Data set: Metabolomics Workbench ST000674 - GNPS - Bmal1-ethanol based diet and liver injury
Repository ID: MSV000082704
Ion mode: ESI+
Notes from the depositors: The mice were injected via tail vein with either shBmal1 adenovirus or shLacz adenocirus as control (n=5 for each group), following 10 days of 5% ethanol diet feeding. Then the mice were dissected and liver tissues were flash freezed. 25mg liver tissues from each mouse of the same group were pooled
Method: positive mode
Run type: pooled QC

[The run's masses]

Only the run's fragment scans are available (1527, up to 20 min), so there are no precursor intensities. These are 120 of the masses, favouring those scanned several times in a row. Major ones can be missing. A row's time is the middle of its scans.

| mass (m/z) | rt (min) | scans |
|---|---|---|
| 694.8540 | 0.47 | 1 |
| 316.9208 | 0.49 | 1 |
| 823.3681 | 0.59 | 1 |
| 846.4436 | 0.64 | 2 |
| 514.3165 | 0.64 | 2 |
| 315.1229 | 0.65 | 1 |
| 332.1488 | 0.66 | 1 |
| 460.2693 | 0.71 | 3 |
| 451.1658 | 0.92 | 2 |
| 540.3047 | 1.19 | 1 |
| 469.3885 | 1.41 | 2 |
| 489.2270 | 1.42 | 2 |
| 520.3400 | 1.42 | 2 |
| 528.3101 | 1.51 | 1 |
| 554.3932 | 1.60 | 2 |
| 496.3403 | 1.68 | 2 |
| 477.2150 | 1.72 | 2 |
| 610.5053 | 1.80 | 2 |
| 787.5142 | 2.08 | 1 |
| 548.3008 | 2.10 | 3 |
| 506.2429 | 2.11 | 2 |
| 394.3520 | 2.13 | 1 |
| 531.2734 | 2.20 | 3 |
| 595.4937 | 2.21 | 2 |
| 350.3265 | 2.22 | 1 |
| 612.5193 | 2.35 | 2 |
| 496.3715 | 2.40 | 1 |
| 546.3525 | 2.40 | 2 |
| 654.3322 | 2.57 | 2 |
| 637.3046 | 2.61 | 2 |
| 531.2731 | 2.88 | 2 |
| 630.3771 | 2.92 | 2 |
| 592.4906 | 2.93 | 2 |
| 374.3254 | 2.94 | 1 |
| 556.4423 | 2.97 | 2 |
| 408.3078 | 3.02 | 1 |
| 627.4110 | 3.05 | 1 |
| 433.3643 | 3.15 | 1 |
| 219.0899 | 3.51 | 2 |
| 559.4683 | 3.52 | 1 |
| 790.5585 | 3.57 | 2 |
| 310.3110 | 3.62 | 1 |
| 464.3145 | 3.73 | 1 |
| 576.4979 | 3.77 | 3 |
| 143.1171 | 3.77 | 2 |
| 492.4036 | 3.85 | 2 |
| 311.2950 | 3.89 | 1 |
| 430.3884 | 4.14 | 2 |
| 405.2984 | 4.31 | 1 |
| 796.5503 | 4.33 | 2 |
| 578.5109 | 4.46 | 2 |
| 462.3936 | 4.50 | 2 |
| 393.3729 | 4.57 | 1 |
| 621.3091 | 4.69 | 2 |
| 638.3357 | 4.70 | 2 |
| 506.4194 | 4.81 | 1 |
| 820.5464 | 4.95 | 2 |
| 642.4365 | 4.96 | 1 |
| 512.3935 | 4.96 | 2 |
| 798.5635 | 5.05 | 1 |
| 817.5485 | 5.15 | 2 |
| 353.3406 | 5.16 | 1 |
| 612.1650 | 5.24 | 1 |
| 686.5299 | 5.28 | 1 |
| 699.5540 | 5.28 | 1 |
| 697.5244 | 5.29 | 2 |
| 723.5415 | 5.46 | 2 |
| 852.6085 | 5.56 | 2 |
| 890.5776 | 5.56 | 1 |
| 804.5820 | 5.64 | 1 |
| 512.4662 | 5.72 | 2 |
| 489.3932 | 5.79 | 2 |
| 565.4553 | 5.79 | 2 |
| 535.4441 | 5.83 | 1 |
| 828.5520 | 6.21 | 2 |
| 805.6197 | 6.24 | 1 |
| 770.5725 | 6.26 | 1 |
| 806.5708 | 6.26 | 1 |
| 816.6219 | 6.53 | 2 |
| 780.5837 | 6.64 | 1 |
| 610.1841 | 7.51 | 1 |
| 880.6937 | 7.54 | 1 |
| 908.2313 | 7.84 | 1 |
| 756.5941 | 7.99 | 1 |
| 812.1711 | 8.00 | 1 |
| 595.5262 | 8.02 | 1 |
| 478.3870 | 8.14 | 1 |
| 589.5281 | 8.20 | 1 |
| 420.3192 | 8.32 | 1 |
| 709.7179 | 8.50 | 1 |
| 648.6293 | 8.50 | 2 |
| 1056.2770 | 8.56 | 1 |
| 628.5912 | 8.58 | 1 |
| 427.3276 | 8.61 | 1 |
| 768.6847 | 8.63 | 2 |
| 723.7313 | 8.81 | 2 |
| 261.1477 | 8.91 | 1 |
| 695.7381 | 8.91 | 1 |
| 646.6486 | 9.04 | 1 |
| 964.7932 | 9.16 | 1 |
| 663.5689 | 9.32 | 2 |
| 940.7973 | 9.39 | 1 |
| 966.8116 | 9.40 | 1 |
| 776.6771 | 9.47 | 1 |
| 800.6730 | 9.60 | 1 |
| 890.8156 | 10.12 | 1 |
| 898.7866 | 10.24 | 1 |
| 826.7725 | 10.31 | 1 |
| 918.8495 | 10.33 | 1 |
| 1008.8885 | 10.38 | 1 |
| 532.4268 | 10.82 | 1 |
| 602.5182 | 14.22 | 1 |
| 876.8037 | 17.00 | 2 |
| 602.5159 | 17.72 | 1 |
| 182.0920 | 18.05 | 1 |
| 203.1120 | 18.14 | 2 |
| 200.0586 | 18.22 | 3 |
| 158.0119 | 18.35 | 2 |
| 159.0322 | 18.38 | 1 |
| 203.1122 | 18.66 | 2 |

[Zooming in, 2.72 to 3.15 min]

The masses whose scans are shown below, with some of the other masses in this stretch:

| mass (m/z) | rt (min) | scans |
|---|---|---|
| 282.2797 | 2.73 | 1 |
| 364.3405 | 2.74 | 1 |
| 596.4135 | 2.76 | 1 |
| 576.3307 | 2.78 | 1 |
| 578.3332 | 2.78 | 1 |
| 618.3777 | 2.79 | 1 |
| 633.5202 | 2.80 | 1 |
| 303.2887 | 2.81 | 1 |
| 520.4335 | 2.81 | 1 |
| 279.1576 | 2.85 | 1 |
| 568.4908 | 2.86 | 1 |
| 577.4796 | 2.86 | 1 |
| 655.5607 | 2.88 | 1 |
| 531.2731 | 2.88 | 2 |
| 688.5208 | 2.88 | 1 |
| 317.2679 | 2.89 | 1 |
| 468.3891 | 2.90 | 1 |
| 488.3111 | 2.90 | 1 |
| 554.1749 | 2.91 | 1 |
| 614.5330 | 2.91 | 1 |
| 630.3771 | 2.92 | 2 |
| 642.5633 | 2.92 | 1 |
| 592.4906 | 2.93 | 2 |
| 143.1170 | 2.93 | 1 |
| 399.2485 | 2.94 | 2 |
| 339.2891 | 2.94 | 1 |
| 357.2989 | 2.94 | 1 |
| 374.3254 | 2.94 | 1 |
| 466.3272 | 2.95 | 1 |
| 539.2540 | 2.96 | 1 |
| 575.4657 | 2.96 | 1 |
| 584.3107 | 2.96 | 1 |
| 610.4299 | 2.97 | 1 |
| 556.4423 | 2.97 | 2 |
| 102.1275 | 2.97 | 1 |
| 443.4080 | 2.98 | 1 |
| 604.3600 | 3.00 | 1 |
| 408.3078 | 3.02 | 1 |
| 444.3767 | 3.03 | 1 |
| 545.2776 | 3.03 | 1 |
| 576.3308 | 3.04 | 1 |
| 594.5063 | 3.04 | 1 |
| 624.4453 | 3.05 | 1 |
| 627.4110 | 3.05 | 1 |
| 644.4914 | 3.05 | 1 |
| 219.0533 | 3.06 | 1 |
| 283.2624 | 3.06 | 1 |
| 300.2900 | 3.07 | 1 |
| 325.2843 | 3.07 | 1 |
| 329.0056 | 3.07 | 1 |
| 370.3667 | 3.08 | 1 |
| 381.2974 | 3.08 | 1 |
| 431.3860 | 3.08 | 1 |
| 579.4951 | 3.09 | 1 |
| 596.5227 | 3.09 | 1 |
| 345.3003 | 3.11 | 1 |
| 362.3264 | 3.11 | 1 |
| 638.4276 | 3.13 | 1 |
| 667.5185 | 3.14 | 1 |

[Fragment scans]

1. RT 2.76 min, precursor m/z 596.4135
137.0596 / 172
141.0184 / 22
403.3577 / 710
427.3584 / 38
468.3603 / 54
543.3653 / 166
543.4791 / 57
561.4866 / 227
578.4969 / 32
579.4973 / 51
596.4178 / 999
C33H58NO8+; most likely C33H54O8 as [M+NH4]+. No structure assigned. Estimated probability 0.98.
Peak formulas, by exact mass: 596.4178: C33H58NO8+ (precursor); 427.3584: C29H47O2+ loss of C4H11NO6; 403.3577: C27H47O2+ loss of C6H11NO6; 137.0596: C8H9O2+

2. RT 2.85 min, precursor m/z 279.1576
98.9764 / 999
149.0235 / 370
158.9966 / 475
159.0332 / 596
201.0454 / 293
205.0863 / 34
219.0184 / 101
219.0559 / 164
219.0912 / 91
Reads as calcium adduct ion (CaC10H27N2O4+). Estimated probability 0.73.

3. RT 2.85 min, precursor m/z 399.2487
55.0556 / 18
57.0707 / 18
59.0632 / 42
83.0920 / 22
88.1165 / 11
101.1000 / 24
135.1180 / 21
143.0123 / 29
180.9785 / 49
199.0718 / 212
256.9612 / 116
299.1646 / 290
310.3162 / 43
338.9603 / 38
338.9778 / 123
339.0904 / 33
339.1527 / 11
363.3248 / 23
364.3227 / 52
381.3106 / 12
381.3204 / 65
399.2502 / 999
Composition C18H40O7P+; not identified further. A better scan would help confirm this.

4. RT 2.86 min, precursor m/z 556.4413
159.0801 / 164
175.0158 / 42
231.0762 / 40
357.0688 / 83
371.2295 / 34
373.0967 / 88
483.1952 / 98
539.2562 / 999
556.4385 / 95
Ion formula probably C28H62NO9+. Some main peaks are unassigned, so the spectrum may be mixed.

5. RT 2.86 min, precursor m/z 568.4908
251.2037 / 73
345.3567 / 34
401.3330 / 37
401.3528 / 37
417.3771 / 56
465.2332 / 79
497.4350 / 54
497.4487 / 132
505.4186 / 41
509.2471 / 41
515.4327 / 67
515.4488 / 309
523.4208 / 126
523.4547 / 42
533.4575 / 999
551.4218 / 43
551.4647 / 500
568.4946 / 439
Mass differences fit NH3 to 551.4647, H2O + NH3 to 533.4575. Formula: undetermined. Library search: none.

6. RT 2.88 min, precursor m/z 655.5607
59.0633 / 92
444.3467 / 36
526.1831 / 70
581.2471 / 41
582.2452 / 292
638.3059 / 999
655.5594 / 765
Composition C38H75N2O6+; not identified further. This ion alone may not settle the call. Some main peaks are unassigned, so the spectrum may be mixed.

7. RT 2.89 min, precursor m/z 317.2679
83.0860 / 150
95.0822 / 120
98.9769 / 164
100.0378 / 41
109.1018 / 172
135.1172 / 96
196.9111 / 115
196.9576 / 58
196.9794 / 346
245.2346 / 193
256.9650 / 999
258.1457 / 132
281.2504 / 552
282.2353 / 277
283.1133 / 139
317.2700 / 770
C18H37O4+; most likely C18H36O4 as [M+H]+. No structure assigned.

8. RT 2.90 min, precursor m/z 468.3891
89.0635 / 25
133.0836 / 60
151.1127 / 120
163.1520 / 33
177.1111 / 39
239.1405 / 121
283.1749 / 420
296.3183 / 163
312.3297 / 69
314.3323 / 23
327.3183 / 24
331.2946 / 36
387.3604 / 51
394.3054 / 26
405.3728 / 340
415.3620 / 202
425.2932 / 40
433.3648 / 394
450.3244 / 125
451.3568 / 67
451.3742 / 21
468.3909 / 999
Ion formula probably C24H54NO7+. A better scan would help confirm this.

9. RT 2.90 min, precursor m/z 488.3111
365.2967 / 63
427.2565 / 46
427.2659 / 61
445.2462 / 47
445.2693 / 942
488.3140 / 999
Ion formula probably C23H48NNaO6P+. Estimated probability 0.83. Class: Glycerophospholipids.
Peak formulas, by exact mass: 488.3140: C23H48NNaO6P+ (precursor); 445.2693: C21H43NaO6P+ loss of C2H5N

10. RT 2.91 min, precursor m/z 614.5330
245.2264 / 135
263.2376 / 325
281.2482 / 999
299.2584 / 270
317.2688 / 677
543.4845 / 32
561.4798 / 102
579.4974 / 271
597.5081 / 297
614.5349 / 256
C36H72NO6+; most likely C36H68O6 as [M+NH4]+. No structure assigned. Estimated probability 0.91.
Peak formulas, by exact mass: 614.5349: C36H72NO6+ (precursor); 597.5081: C36H69O6+ loss of NH3; 579.4974: C36H67O5+ loss of H2O + NH3; 317.2688: C18H37O4+; 299.2584: C18H35O3+; 281.2482: C18H33O2+; 263.2376: C18H31O+; 245.2264: C18H29+

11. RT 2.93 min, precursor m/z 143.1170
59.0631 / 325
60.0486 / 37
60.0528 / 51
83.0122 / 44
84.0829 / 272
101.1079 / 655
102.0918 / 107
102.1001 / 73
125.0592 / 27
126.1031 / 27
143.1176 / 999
Ion formula probably C7H15N2O+. This spectrum alone may not be enough to confirm it. Estimated probability 0.56.
Peak formulas, by exact mass: 143.1176: C7H15N2O+ (precursor); 102.0918: C5H12NO+ loss of C2H3N; 101.1079: C5H13N2+ loss of C2H2O

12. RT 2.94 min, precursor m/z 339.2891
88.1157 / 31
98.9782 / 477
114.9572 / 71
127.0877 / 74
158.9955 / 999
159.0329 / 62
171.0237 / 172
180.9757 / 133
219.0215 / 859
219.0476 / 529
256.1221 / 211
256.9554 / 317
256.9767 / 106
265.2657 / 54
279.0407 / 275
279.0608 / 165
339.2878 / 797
Ion formula probably C21H39O3+. This ion alone may not settle the call. Some main peaks are unassigned, so the spectrum may be mixed.

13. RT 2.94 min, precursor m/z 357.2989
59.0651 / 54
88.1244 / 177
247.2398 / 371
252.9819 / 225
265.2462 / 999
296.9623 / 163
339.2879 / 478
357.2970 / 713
Composition C21H41O4+; not identified further.

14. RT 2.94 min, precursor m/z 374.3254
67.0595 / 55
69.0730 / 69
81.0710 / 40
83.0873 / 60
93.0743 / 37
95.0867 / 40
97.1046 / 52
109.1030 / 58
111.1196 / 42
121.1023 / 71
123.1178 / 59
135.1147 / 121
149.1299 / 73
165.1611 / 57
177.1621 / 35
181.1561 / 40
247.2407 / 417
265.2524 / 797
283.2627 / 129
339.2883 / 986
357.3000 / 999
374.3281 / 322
Lipid MG 18:1 (C21H40O4, [M+NH4]+); chains and positions are not fixed. Estimated probability 0.91.
Peak formulas, by exact mass: 374.3281: C21H44NO4+ (precursor); 357.3000: C21H41O4+ loss of NH3; 339.2883: C21H39O3+ loss of H2O + NH3; 283.2627: C18H35O2+ loss of C3H9NO2; 265.2524: C18H33O+; 123.1178: C9H15+; 121.1023: C9H13+

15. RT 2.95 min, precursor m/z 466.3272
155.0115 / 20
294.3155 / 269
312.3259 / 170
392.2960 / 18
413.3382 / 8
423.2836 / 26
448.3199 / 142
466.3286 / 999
C23H49NO6P+; most likely C23H48NO6P as [M+H]+. No structure assigned. Estimated probability 0.98.
Peak formulas, by exact mass: 466.3286: C23H49NO6P+ (precursor); 448.3199: C23H47NO5P+ loss of H2O; 312.3259: C20H42NO+ loss of C3H7O5P; 294.3155: C20H40N+ loss of C3H9O6P; 155.0115: C3H8O5P+

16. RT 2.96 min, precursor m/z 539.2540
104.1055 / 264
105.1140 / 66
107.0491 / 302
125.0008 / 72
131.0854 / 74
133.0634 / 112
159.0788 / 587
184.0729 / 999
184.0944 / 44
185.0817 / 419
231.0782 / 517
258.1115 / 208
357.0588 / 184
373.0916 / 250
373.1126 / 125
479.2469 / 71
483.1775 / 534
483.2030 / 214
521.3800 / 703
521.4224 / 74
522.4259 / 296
By mass alone: 131.0854 C10H11+, 105.1140 C3H13N4+. Formula: undetermined. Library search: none.

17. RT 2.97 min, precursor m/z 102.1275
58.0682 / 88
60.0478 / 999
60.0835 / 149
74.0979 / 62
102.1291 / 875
Ion formula probably C6H16N+.

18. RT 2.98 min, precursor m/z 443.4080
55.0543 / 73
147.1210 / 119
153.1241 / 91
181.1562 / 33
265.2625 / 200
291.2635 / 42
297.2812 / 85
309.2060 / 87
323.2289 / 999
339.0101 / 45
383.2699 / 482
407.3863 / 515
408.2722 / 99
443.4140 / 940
Ion formula probably C27H55O4+. A better scan would help confirm this.

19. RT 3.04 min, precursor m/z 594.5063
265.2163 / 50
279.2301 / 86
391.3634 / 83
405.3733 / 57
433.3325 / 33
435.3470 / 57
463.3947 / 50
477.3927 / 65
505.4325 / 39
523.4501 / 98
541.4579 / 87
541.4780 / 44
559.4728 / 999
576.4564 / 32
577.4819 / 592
C36H68NO5+; most likely C36H64O5 as [M+NH4]+. No structure assigned. Estimated probability 0.85.
Peak formulas, by exact mass: 577.4819: C36H65O5+ loss of NH3; 559.4728: C36H63O4+ loss of H2O + NH3; 523.4501: C36H59O2+; 477.3927: C30H53O4+ loss of C6H15NO; 463.3947: C33H51O+; 435.3470: C27H47O4+ loss of C9H21NO; 405.3733: C27H49O2+ loss of C9H19NO3; 265.2163: C17H29O2+

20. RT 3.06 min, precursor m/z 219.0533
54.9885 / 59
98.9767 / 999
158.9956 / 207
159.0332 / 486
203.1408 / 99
Reads as metal adduct ion. Estimated probability 0.60.

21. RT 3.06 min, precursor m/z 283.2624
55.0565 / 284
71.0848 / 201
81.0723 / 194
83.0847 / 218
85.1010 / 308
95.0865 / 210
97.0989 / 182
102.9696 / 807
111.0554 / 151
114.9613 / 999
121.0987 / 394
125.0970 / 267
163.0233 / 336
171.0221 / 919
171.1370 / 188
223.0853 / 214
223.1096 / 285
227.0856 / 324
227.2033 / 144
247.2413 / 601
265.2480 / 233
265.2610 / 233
Mass differences fit 2 H2O to 247.2413. By mass alone: 125.0970 C8H13O+, 95.0865 C7H11+, 85.1010 C6H13+, 71.0848 C5H11+. Formula: undetermined. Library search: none.

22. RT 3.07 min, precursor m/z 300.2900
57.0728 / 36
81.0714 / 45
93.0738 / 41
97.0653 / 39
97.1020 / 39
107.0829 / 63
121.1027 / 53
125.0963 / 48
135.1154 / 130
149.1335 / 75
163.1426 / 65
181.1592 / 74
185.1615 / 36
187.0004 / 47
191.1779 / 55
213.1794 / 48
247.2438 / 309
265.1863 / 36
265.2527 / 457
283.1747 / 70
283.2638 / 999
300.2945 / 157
Composition C18H38NO2+; not identified further. Estimated probability 1.00.
Peak formulas, by exact mass: 283.2638: C18H35O2+ loss of NH3; 265.2527: C18H33O+ loss of H2O + NH3; 247.2438: C18H31+ loss of 2 H2O + NH3; 149.1335: C11H17+; 125.0963: C8H13O+

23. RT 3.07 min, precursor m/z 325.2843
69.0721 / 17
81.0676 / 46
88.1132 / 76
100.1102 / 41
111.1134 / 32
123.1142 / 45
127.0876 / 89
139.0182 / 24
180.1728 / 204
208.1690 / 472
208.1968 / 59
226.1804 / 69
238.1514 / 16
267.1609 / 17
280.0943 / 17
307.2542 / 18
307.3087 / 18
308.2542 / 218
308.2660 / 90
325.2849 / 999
By mass alone: 127.0876 C6H11N2O+, 88.1132 C5H14N+. Formula: undetermined. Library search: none.

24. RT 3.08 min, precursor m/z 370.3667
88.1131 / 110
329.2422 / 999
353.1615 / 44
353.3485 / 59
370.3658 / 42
Composition C23H48NO2+; not identified further. A better scan would help confirm this. Some main peaks are unassigned, so the spectrum may be mixed.

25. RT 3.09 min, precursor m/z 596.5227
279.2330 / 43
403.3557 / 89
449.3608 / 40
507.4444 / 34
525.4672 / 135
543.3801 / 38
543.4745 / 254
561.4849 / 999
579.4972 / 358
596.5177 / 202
Ion formula probably C36H70NO5+. This ion alone may not settle the call.

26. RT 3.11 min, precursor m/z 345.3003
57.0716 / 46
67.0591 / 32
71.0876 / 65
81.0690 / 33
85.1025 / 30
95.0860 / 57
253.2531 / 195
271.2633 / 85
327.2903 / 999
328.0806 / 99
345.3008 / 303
Tentatively the lipid MG 17:0 (C20H40O4, [M+H]+). Estimated probability 0.62.
Peak formulas, by exact mass: 345.3008: C20H41O4+ (precursor); 327.2903: C20H39O3+ loss of H2O; 271.2633: C17H35O2+ loss of C3H6O2; 253.2531: C17H33O+ loss of C3H8O3; 95.0860: C7H11+

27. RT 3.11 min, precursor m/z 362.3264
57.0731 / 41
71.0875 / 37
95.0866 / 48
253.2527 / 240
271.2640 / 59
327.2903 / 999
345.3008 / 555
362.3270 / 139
Elutes with scan 26, and the two masses fit one molecule, C20H40O4, as [M+H]+ there and [M+NH4]+ here. Likely the lipid MG 17:0 (C20H40O4, [M+NH4]+). Estimated probability 0.83.
Peak formulas, by exact mass: 362.3270: C20H44NO4+ (precursor); 345.3008: C20H41O4+ loss of NH3; 327.2903: C20H39O3+ loss of H2O + NH3; 271.2640: C17H35O2+ loss of C3H9NO2; 253.2527: C17H33O+; 95.0866: C7H11+

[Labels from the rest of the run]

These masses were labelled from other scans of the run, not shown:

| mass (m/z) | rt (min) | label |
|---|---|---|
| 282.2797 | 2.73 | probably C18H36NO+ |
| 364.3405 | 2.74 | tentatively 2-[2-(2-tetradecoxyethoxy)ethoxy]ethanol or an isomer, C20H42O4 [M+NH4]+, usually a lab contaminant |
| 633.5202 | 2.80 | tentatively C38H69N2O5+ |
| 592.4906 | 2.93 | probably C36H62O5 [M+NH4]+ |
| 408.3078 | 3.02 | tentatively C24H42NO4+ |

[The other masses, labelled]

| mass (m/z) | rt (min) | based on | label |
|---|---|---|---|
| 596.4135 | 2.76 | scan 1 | probably C33H54O8 [M+NH4]+ |
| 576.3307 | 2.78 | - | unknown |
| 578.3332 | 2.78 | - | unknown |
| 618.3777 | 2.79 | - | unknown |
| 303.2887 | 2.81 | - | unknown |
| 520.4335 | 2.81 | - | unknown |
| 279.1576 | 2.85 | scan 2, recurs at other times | probably a calcium adduct ion (perhaps background, or a peak's tail) |
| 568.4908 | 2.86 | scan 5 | unknown |
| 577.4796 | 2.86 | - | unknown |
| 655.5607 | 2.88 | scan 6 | probably C38H75N2O6+ (the spectrum may be mixed) |
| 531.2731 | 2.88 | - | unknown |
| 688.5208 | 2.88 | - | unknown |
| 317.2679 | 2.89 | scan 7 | probably C18H36O4 [M+H]+ |
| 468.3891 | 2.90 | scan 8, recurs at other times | tentatively C24H54NO7+ (perhaps background, or a peak's tail) |
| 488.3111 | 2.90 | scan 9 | tentatively C23H48NNaO6P+ |
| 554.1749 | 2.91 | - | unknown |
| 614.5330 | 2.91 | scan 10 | probably C36H68O6 [M+NH4]+ |
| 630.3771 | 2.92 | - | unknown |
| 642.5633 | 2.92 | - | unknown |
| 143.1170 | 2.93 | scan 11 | tentatively C7H15N2O+ |
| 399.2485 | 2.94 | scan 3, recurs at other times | probably C18H40O7P+ (perhaps background, or a peak's tail) |
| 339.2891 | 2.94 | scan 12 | tentatively C21H39O3+ (the spectrum may be mixed) |
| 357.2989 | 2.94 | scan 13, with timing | probably [M+H]+ of the molecule that gives 374.3254 (MG 18:1) |
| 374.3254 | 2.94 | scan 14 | MG 18:1, C21H40O4 [M+NH4]+ |
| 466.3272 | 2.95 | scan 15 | probably C23H48NO6P [M+H]+ |
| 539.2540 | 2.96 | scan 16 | unknown |
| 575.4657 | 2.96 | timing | probably [M+H]+ of the molecule that gives 592.4906 (C36H62O5) |
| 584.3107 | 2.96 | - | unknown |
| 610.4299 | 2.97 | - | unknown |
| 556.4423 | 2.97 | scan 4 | tentatively C28H62NO9+ (the spectrum may be mixed) |
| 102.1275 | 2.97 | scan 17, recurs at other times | tentatively C6H16N+ (perhaps background, or a peak's tail) |
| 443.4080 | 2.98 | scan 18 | tentatively C27H55O4+ |
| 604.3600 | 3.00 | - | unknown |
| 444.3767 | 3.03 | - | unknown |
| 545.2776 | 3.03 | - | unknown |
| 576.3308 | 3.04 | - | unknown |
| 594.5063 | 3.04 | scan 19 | probably C36H64O5 [M+NH4]+ |
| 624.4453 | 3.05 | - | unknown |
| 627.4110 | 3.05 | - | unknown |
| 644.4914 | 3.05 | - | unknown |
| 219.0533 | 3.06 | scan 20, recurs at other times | probably a metal adduct ion (perhaps background, or a peak's tail) |
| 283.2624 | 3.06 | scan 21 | unknown |
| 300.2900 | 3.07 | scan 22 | C18H38NO2+ |
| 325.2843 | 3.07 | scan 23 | unknown |
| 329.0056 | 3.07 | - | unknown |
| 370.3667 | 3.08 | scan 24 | probably C23H48NO2+ (the spectrum may be mixed) |
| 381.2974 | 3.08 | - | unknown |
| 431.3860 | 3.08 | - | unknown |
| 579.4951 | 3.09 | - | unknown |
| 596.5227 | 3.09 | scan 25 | tentatively C36H70NO5+ |
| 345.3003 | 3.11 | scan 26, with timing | probably [M+H]+ of the molecule that gives 362.3264 (likely MG 17:0) |
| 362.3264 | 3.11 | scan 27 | likely MG 17:0, C20H40O4 [M+NH4]+ |
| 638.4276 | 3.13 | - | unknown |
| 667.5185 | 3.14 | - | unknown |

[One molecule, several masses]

- At 2.93 min, 2 masses probably come from one molecule, C36H62O5: 592.4906 [M+NH4]+ and 575.4657 [M+H]+.
- At 2.94 min, 2 masses probably come from one molecule, MG 18:1 (C21H40O4): 374.3254 [M+NH4]+ and 357.2989 [M+H]+.
- At 3.11 min, 2 masses probably come from one molecule, likely MG 17:0 (C20H40O4): 362.3264 [M+NH4]+ and 345.3003 [M+H]+.